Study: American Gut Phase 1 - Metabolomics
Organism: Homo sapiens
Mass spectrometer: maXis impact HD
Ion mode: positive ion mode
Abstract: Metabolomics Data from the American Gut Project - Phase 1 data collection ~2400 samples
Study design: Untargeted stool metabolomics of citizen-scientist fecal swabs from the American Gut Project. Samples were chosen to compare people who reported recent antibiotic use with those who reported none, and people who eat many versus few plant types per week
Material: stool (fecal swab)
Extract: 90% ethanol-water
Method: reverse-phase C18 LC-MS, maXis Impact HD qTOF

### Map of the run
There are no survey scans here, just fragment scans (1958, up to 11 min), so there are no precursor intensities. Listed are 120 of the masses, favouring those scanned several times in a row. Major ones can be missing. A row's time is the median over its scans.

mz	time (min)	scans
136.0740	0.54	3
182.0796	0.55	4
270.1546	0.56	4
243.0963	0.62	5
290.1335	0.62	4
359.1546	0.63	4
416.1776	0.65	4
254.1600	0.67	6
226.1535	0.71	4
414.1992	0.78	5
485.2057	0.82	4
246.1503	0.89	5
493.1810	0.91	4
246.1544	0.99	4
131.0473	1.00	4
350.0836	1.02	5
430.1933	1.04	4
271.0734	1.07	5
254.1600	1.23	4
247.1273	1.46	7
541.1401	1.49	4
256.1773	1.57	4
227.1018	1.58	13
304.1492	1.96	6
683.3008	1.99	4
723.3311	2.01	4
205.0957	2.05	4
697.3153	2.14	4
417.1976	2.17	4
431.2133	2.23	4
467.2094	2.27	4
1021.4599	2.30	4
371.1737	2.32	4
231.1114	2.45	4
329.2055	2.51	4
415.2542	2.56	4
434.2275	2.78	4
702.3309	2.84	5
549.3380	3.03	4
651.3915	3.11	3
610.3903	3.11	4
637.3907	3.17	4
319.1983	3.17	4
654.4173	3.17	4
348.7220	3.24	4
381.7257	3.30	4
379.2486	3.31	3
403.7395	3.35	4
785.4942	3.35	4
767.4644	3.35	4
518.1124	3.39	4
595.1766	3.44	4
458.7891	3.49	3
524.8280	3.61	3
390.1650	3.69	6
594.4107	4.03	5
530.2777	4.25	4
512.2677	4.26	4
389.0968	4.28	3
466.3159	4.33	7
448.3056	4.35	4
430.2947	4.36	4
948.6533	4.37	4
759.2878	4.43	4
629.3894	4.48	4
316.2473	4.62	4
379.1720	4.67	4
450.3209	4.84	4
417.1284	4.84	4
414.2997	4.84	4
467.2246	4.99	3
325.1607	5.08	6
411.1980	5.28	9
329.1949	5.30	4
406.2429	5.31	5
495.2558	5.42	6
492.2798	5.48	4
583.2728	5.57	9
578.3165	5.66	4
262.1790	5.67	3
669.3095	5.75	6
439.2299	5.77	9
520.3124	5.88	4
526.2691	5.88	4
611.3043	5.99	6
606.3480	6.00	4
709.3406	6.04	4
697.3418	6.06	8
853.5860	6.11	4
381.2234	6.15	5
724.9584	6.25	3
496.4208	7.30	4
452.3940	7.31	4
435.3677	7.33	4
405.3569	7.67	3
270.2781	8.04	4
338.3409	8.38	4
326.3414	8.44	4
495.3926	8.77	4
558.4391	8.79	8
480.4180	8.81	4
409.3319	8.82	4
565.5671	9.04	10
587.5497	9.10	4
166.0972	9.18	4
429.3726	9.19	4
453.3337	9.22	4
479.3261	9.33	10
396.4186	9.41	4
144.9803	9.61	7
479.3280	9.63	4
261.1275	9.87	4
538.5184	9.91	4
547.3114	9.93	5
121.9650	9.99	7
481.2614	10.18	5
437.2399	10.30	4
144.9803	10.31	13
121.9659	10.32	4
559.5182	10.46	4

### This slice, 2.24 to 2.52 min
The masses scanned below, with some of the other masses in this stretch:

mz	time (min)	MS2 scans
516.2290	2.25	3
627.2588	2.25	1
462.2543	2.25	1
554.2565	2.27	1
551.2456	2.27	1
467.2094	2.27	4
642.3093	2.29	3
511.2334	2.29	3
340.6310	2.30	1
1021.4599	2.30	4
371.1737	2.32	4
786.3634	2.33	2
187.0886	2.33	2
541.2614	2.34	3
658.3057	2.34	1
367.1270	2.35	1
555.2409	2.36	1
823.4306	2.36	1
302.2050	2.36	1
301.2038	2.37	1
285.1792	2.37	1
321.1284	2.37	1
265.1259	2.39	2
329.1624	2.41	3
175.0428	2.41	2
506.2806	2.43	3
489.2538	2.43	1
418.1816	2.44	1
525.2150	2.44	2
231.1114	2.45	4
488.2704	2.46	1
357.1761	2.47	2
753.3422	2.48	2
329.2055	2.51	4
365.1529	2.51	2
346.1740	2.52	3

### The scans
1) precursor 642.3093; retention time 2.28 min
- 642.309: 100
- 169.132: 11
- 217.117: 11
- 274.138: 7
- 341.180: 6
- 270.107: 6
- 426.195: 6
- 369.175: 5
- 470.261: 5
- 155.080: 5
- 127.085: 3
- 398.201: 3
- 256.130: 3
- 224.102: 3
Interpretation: Ion C27H44N7O11+, likely [M+H]+ of C27H43N7O11; structure open. (p = 0.77).
Peaks:
127.085 = C6H11N2O+
155.080 = C7H11N2O2+
169.132 = C9H17N2O+
224.102 = C10H14N3O3+
642.309 = precursor

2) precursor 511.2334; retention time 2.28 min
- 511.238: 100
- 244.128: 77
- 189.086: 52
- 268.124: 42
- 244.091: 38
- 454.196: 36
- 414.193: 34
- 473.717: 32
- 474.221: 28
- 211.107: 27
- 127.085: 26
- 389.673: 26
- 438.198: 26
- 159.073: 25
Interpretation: Ion C20H40NaO13+, likely [M+Na]+ of C20H40O13; structure open. This ion alone may not settle the call. (p = 0.83)

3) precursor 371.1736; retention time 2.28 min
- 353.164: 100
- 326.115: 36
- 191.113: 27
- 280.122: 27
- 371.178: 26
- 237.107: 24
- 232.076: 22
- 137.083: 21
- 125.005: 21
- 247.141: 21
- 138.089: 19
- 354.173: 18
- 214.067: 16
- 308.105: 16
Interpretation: Precursor loses H2O to 353.164, C2H7N to 326.115. Candidate ion formulas, none certain: C16H27N4O4S+ 0.20.

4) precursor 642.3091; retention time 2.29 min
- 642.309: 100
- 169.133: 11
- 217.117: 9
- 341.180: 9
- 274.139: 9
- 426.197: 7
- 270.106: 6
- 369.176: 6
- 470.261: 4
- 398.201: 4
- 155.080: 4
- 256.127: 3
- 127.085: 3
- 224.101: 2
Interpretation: Ion C27H44N7O11+, likely [M+H]+ of C27H43N7O11; structure open. (p = 0.77).
Peaks:
127.085 = C6H11N2O+
155.080 = C7H11N2O2+
169.133 = C9H17N2O+
224.101 = C10H14N3O3+
642.309 = precursor

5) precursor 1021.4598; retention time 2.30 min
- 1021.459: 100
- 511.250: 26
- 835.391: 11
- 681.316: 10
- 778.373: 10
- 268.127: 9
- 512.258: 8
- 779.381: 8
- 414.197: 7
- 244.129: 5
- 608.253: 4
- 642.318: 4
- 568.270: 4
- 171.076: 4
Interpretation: Unassigned.

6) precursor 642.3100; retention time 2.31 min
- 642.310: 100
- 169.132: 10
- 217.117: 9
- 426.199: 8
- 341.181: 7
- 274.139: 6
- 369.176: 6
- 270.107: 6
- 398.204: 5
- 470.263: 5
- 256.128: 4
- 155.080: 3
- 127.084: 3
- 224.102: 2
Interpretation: Ion C27H44N7O11+, likely [M+H]+ of C27H43N7O11; structure open. (p = 0.77).
Peaks:
155.080 = C7H11N2O2+
169.132 = C9H17N2O+
224.102 = C10H14N3O3+
642.310 = precursor

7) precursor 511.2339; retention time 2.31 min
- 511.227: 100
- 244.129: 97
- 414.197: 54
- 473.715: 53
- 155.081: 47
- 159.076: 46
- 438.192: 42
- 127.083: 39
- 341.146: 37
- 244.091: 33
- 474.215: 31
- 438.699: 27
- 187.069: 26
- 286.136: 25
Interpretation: Best ion formula, uncertain: C20H40NaO13+. This ion alone may not settle the call.

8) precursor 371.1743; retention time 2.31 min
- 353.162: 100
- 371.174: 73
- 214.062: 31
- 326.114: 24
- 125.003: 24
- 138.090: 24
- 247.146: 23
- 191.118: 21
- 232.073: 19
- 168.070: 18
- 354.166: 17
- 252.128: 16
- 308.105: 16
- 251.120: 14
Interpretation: Precursor loses H2O to 353.162, C2H7N to 326.114. Candidate ion formulas, none certain: C16H27N4O4S+ 0.23.

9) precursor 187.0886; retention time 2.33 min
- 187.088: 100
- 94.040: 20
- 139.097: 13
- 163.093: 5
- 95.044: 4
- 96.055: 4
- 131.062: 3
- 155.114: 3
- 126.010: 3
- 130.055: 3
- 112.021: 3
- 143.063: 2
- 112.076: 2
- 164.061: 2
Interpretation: Candidate ion formulas, none certain: C8H15N2OS+ 0.14.

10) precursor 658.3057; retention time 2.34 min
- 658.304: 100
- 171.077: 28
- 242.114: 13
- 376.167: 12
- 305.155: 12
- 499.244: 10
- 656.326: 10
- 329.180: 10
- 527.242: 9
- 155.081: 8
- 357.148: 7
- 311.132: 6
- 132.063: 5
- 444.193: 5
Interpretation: Fragments with one fitting formula: 132.063 C5H10NO3+.

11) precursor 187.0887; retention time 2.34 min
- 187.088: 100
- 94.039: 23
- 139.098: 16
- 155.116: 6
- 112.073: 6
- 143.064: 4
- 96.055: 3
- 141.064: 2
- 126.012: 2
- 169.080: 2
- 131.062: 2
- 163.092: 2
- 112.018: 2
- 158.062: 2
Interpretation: Candidate ion formulas, none certain: C8H15N2OS+ 0.74. Assuming C8H15N2OS+: fragment formulas: 169.080 C8H13N2S+, 158.062 C7H12NOS+, 155.116 C8H15N2O+, 143.064 C6H11N2S+, 131.062 C5H11N2S+.

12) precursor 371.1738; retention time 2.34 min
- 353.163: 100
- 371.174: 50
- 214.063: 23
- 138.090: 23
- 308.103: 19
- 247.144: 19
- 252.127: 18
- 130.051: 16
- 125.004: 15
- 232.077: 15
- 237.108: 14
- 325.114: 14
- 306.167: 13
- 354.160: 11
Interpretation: Precursor loses H2O to 353.163.

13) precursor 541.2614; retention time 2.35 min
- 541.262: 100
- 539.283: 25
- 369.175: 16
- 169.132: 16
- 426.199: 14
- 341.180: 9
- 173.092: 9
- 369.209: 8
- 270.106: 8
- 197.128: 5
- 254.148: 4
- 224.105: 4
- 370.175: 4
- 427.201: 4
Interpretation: Ion C23H37N6O9+, likely [M+H]+ of C23H36N6O9; structure open. This scan alone may not settle the call. (p = 0.92).
Peaks:
169.132 = C9H17N2O+
173.092 = C7H13N2O3+
197.128 = C10H17N2O2+
224.105 = C15H14NO+
254.148 = C12H20N3O3+
541.262 = precursor

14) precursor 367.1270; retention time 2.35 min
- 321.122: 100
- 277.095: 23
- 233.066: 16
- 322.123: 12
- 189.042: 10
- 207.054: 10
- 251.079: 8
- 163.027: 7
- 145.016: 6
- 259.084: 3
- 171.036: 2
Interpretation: Best ion formula, uncertain: C20H19N2O5+. This scan alone may not settle the call. (p = 0.79).
Peaks:
207.054 = C13H7N2O+
251.079 = C15H11N2O2+
277.095 = C17H13N2O2+ (C3H6O3 lost)
321.122 = C19H17N2O3+ (CH2O2 lost)

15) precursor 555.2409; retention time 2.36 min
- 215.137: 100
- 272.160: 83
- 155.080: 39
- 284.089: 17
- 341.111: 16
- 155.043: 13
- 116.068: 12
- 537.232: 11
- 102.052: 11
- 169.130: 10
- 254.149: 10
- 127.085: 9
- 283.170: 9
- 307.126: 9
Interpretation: Fragments with one fitting formula: 116.068 C5H10NO2+, 102.052 C4H8NO2+.

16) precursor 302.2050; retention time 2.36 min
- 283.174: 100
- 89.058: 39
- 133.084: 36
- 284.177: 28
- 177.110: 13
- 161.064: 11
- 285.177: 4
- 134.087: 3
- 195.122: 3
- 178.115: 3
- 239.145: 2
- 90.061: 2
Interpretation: Reads as magnesium adduct ion (MgC16H31O2Na+). (p = 0.53)

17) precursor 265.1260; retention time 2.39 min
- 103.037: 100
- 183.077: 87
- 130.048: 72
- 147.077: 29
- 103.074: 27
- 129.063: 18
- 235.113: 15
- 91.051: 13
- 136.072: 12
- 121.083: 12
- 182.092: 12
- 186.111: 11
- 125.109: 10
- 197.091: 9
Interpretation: Best ion formula, uncertain: C11H21O7+. This scan alone may not settle the call.

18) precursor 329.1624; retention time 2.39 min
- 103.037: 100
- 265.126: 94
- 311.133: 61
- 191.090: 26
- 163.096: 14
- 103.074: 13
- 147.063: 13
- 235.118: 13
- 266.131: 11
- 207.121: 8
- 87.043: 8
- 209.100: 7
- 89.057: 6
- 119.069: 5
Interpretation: Fragments with one fitting formula: 119.069 C5H11O3+, 103.037 C4H7O3+, 89.057 C4H9O2+, 87.043 C4H7O2+.

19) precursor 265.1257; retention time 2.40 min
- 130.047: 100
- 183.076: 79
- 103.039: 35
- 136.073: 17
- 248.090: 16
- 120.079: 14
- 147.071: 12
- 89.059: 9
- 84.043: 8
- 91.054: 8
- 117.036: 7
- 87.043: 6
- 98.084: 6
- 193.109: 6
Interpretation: Fragments with one fitting formula: 89.059 C4H9O2+, 87.043 C4H7O2+.

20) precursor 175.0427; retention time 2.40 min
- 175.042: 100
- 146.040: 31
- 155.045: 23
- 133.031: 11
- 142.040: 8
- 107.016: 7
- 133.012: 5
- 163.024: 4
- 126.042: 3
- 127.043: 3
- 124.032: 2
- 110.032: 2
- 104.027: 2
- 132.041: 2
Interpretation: Best ion formula, uncertain: C7H11O3S+. This ion alone may not settle the call. (p = 0.61).
Peaks:
107.016 = C3H7O2S+ (C4H4O lost)
133.031 = C5H9O2S+ (C2H2O lost)
175.042 = precursor

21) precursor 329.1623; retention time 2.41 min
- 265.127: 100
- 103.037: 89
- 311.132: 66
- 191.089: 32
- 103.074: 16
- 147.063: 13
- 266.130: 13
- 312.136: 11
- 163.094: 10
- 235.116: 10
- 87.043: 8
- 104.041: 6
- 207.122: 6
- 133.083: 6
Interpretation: Fragments with one fitting formula: 103.037 C4H7O3+, 87.043 C4H7O2+.

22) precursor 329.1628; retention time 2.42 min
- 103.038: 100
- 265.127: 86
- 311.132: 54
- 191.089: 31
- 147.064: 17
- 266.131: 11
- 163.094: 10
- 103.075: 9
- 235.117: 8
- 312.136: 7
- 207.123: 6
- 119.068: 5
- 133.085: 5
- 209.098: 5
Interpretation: Fragments with one fitting formula: 119.068 C5H11O3+, 103.038 C4H7O3+.

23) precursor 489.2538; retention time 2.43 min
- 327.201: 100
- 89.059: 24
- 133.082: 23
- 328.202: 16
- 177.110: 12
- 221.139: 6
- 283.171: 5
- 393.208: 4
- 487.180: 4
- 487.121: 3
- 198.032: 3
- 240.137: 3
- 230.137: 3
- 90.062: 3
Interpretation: The ion is C20H41O13+. This ion alone may not settle the call. (p = 0.91).
Peaks:
89.059 = C4H9O2+
177.110 = C8H17O4+
221.139 = C10H21O5+
283.171 = C12H27O7+
327.201 = C14H31O8+

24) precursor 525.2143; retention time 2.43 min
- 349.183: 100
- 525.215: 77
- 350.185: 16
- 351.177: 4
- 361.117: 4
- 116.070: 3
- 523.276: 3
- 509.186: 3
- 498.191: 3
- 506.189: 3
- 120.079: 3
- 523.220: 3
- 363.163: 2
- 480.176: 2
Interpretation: Ion C20H38NaO14+, likely [M+Na]+ of C20H38O14; structure open. This scan alone may not settle the call. (p = 0.77).
Chance of each structure for C20H38O14 [M+Na]+:
O=C(O)C1OC(OCCOCCOCCOCCOCCOCCOCCO)C(O)C(O)C1O (in silico) 0.12
other 0.88

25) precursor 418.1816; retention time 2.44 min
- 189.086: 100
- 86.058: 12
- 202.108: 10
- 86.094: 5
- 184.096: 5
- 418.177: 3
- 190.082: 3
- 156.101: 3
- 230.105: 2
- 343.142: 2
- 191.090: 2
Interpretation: Fragments with one fitting formula: 86.094 C5H12N+, 86.058 C4H8NO+.

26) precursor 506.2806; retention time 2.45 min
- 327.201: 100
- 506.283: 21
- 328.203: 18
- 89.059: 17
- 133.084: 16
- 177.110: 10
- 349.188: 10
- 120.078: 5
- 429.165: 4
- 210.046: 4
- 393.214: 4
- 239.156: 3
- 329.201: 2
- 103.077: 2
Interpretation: Ion C20H44NO13+, likely [M+NH4]+ of C20H40O13; structure open. (p = 0.89).
Peaks:
89.059 = C4H9O2+
133.084 = C6H13O3+
177.110 = C8H17O4+
327.201 = C14H31O8+
506.283 = precursor
Chance of each structure for C20H40O13 [M+NH4]+:
OCCOCCOCCOCCOCCOCCOCCOC1OC(CO)C(O)C(O)C1O (in silico) 0.20
other 0.80

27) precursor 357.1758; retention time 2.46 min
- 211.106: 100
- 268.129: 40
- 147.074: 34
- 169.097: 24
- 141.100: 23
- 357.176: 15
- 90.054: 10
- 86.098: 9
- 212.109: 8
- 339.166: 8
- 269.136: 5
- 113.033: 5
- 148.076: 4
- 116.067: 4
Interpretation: Ion C15H25N4O6+, likely [M+H]+ of C15H24N4O6; structure open. (p = 0.95). Likely class: Carboxylic acids and derivatives.
Peaks:
90.054 = C3H8NO2+
113.033 = C4H5N2O2+
141.100 = C7H13N2O+
147.074 = C5H11N2O3+
169.097 = C8H13N2O2+
211.106 = C10H15N2O3+
268.129 = C12H18N3O4+ (C3H7NO2 lost)
339.166 = C15H23N4O5+ (H2O lost)
357.176 = precursor
Chance of each structure for C15H24N4O6 [M+H]+:
CC(C)CC1NC(=O)C(CC(=O)NCC(=O)NC(C)C(=O)O)NC1=O (in silico) 0.13
other 0.87

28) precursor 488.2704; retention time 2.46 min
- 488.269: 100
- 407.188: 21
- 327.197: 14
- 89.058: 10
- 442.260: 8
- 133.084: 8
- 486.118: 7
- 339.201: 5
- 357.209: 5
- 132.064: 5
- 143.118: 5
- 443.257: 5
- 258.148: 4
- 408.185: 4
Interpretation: Best ion formula, uncertain: C20H42NO12+. This ion alone may not settle the call. (p = 0.80).
Peaks:
89.058 = C4H9O2+
132.064 = C5H10NO3+
133.084 = C6H13O3+
258.148 = C16H20NO2+
327.197 = C14H31O8+
339.201 = C15H31O8+
357.209 = C15H33O9+
407.188 = C18H31O10+
408.185 = C17H30NO10+
442.260 = C19H40NO10+ (CH2O2 lost)
488.269 = precursor

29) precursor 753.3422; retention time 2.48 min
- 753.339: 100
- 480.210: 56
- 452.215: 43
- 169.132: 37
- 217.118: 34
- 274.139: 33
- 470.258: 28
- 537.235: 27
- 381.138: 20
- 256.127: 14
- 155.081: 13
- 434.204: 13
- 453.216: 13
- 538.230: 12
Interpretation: Unassigned.

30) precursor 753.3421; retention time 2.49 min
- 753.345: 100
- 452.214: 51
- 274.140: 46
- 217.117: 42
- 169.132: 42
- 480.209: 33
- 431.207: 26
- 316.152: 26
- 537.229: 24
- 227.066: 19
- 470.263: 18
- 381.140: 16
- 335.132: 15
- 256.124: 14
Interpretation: Unassigned.

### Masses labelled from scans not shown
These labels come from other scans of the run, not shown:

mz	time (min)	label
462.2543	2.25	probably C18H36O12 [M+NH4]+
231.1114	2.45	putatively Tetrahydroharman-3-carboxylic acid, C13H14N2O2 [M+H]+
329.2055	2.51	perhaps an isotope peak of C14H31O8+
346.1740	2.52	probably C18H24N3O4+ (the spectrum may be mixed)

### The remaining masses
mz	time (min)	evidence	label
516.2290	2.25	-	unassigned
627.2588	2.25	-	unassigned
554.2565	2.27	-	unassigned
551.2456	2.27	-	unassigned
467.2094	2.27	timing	probably [M+Na]+ of the molecule that gives 462.2543 (C18H36O12)
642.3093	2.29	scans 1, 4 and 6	probably C27H43N7O11 [M+H]+
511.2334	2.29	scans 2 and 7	probably C20H40O13 [M+Na]+
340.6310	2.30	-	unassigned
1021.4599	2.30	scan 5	unassigned
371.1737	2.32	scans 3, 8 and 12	unassigned
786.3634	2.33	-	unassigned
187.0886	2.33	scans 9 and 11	unassigned
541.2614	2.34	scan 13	probably C23H36N6O9 [M+H]+
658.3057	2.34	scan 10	unassigned
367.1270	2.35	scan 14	tentatively C20H19N2O5+
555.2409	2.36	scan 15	unassigned
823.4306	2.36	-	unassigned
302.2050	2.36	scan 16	probably a magnesium adduct ion
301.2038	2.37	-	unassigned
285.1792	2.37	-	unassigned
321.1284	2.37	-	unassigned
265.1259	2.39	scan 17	tentatively C11H21O7+
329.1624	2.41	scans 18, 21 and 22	unassigned
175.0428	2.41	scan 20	tentatively C7H11O3S+
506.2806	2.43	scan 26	probably C20H40O13 [M+NH4]+
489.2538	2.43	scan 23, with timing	probably [M+H]+ of the molecule that gives 506.2806 (C20H40O13)
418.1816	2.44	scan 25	unassigned
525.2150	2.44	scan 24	probably C20H38O14 [M+Na]+
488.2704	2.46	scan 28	tentatively C20H42NO12+
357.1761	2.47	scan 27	probably C15H24N4O6 [M+H]+
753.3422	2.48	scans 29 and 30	unassigned
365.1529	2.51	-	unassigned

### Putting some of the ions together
- At 2.25 min, 2 masses probably come from one molecule, C18H36O12: 462.2543 [M+NH4]+ and 467.2094 [M+Na]+.
- At 2.43 min, 2 masses probably come from one molecule, C20H40O13: 506.2806 [M+NH4]+ and 489.2538 [M+H]+.